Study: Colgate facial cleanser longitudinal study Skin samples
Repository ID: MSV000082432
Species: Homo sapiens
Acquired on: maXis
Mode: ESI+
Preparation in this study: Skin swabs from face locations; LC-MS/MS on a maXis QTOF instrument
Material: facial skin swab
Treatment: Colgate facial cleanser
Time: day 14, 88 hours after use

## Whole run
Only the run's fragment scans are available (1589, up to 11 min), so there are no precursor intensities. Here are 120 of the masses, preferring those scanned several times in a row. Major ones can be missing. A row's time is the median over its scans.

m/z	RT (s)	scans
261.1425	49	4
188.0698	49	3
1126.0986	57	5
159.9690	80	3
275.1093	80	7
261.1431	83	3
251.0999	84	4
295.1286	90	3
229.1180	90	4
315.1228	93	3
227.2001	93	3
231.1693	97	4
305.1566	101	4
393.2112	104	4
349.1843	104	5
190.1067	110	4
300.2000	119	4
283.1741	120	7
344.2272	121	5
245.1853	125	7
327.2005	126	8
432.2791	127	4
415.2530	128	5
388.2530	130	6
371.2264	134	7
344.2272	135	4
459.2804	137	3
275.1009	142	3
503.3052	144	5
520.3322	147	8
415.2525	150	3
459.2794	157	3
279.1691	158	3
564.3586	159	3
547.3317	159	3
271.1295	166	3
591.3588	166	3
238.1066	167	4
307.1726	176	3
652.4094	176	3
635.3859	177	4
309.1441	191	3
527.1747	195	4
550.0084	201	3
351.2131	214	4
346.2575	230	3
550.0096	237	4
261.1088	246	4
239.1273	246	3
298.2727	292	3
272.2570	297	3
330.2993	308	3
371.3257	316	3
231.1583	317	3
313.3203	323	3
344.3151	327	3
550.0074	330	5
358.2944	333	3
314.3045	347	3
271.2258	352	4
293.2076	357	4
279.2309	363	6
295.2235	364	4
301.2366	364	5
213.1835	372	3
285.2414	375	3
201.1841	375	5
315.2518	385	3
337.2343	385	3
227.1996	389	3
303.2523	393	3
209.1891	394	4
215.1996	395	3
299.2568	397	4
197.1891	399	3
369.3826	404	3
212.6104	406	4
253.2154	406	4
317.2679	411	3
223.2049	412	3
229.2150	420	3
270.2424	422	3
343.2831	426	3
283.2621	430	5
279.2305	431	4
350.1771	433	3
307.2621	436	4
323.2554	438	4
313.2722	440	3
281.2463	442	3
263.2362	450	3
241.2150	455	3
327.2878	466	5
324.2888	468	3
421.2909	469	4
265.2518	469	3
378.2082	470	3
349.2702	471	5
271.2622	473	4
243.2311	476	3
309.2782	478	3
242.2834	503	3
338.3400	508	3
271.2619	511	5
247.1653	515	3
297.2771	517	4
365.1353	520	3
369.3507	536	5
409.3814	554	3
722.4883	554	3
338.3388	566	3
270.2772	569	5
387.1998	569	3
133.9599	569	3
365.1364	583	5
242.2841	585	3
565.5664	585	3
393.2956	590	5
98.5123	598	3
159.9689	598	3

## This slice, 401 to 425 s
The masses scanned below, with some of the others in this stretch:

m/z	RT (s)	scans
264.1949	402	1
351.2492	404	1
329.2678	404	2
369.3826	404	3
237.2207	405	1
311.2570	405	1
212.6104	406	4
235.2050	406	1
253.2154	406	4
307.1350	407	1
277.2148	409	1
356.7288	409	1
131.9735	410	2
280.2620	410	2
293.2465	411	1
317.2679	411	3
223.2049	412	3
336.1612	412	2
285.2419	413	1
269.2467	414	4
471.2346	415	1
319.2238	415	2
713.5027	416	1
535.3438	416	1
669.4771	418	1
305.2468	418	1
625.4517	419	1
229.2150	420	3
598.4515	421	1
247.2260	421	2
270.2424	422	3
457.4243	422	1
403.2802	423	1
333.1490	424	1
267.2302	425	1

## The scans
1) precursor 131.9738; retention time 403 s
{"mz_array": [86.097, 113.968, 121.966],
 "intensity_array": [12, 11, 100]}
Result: Likely iron adduct ion: FeC2H6NO2+. This scan alone may not settle the call.

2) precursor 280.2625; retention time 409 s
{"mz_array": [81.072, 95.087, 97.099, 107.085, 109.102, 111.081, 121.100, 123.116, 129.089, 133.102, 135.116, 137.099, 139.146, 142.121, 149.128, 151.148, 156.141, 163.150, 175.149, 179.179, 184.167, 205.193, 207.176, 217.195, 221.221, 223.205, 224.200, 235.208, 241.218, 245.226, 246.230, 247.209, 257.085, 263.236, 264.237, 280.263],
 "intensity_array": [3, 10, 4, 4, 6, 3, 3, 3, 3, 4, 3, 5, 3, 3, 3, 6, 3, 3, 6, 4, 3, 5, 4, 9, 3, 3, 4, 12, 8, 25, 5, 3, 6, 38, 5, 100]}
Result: The ion is C18H34NO+.

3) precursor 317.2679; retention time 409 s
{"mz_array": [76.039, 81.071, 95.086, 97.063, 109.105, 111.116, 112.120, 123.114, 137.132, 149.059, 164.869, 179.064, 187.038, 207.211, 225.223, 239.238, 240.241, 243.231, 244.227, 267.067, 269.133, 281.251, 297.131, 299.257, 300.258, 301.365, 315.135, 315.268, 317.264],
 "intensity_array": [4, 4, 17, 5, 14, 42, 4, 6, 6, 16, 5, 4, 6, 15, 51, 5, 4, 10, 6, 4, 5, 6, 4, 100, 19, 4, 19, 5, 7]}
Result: Assigned product ions: 299.257 C18H35O3+, 243.231 C15H31O2+, 225.223 C15H29O+, 207.211 C15H27+, 111.116 C8H15+, 95.086 C7H11+. Likely the lipid MG 15:0 (C18H36O4, [M+H]+).

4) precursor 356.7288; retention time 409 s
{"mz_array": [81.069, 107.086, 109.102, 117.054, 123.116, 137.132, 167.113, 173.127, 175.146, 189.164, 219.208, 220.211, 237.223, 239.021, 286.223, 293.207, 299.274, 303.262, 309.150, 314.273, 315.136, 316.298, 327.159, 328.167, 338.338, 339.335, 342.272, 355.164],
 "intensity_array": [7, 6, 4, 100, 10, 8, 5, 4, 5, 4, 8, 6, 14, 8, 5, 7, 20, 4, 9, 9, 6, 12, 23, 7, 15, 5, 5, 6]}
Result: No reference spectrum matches. Formula: undetermined. Fragments with one fitting formula: 137.132 C10H17+, 117.054 C5H9O3+, 107.086 C8H11+, 81.069 C6H9+.

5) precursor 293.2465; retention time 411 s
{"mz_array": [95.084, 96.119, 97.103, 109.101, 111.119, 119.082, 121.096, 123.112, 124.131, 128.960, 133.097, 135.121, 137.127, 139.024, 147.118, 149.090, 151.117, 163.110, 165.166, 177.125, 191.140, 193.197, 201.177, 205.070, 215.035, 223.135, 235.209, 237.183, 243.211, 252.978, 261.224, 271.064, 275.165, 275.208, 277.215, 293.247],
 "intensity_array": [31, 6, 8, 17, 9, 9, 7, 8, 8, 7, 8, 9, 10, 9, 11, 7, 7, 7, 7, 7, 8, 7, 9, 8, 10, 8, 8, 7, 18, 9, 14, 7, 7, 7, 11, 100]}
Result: The ion is C19H33O2+.

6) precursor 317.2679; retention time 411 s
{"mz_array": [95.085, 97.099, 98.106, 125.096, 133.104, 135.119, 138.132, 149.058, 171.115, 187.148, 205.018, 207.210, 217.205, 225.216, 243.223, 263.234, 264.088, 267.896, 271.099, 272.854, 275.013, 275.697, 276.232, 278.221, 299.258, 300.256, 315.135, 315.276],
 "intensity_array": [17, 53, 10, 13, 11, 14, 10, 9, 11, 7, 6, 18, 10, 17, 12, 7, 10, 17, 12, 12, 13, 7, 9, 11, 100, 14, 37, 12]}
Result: Fragment formulas: 299.258 C18H35O3+, 263.234 C18H31O+, 207.210 C15H27+, 125.096 C8H13O+, 95.085 C7H11+. Ion C18H37O4+, likely [M+H]+ of C18H36O4; structure open. Some main peaks are unassigned, so the spectrum may be mixed.

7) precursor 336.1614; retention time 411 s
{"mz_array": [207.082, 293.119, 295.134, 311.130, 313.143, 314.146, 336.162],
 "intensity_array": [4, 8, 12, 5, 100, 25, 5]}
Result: Likely metal adduct ion.

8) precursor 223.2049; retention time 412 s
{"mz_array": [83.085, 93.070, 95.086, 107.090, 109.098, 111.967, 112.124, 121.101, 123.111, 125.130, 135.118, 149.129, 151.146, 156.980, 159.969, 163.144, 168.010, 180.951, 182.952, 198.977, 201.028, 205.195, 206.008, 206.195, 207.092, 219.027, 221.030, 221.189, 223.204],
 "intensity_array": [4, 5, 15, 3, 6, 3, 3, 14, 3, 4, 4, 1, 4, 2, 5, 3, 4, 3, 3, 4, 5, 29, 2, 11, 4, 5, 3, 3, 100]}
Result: Tentatively Bisabolol, CC(C)=CCCC(C)(O)C1CC=C(C)CC1 (C15H26O, [M+H]+).

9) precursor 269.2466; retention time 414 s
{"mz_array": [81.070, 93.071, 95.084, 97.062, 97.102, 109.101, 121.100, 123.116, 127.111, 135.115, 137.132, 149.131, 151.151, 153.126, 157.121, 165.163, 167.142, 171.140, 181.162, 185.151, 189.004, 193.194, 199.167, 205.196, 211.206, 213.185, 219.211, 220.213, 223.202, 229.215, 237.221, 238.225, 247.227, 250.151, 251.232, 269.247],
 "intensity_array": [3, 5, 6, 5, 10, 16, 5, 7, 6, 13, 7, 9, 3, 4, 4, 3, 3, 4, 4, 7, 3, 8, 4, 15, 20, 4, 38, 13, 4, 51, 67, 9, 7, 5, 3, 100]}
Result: Fragment formulas: 237.221 C16H29O+, 229.215 C14H29O2+, 219.211 C16H27+, 211.206 C14H27O+, 205.196 C15H25+, 109.101 C8H13+. The ion is C17H33O2+. Likely class: Fatty Acyls.

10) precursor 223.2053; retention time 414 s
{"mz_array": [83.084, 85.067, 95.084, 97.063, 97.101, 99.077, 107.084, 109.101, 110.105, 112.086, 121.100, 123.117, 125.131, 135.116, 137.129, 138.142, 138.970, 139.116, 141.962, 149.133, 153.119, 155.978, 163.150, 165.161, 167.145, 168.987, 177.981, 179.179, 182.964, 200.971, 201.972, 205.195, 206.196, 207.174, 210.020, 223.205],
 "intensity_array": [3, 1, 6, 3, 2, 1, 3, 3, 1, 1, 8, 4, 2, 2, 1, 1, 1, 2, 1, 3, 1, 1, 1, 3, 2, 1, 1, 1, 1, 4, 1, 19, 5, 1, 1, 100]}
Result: Ion C15H27O+, likely [M+H]+ of C15H26O; structure open.

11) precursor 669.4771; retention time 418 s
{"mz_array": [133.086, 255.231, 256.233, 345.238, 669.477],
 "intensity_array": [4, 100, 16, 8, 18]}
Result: The ion is C34H69O12+. Likely class: Fatty Acyls. This scan alone may not settle the call.

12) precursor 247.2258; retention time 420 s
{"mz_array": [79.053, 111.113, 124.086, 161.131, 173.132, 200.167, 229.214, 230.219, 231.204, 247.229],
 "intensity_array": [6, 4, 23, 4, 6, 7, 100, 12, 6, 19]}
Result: Ion formula probably C14H31O3+. This scan alone may not settle the call.

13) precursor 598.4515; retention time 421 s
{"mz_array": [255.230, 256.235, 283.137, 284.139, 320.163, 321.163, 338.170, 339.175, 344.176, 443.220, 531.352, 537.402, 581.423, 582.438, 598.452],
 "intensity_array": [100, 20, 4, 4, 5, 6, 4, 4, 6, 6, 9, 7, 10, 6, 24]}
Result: Fragments: 581.423 C30H61O10+, 255.230 C16H31O2+. Ion formula probably C30H64NO10+.

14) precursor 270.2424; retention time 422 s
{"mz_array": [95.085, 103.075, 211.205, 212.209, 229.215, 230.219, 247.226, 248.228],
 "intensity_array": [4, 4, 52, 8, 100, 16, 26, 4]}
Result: Assigned ions: 229.215 C14H29O2+, 211.205 C14H27O+. Ion formula probably C16H32NO2+.

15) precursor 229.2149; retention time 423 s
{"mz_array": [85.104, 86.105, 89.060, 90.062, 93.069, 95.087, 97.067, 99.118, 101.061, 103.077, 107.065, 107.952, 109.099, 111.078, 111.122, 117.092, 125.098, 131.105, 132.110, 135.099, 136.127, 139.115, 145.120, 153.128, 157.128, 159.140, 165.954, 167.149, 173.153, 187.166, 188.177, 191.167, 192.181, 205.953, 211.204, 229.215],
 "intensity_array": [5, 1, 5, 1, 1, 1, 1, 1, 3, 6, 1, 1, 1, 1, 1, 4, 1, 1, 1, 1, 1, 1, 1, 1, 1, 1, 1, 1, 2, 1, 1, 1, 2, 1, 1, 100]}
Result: The ion is C14H29O2+. This scan alone may not settle the call.

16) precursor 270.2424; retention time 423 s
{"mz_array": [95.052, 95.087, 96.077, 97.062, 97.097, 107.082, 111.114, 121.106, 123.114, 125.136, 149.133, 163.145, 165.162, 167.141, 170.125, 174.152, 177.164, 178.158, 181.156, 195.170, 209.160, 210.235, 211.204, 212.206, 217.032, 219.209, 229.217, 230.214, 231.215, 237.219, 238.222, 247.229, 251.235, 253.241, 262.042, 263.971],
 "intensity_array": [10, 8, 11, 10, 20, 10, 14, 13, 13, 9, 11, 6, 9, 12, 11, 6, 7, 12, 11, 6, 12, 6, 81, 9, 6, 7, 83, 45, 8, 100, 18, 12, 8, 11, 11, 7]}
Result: Fragment formulas: 229.217 C14H29O2+, 211.204 C14H27O+, 177.164 C13H21+, 165.162 C12H21+. The ion is C16H32NO2+.

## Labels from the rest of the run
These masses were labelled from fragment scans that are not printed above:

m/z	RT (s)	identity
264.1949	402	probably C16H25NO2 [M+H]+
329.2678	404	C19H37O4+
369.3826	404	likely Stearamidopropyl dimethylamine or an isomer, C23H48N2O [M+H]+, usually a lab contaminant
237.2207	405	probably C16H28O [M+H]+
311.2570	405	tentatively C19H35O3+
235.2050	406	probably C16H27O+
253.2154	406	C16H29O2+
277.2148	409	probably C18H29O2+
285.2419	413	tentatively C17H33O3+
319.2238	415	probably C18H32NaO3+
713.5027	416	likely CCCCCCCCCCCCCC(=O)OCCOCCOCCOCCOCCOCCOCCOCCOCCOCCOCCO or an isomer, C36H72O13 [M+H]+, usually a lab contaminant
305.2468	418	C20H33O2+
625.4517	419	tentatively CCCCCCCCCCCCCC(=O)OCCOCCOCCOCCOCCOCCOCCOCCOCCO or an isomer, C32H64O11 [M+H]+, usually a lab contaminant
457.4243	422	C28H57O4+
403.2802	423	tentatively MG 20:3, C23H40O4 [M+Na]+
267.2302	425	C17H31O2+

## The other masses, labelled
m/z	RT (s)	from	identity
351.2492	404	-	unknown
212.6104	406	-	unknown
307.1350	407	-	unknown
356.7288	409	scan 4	unknown
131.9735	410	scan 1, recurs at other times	probably an iron adduct ion (perhaps background, or a peak's tail)
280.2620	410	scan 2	C18H34NO+
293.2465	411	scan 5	probably C19H33O2+
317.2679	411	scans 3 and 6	likely MG 15:0, C18H36O4 [M+H]+
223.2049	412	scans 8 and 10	tentatively Bisabolol, C15H26O [M+H]+
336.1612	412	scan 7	probably a metal adduct ion
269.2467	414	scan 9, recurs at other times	C17H33O2+ (perhaps background, or a peak's tail)
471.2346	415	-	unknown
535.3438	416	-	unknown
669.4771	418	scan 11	probably C34H69O12+
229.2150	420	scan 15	probably C14H29O2+
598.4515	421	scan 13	tentatively C30H64NO10+
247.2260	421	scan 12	tentatively C14H31O3+
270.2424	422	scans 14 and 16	tentatively C16H32NO2+
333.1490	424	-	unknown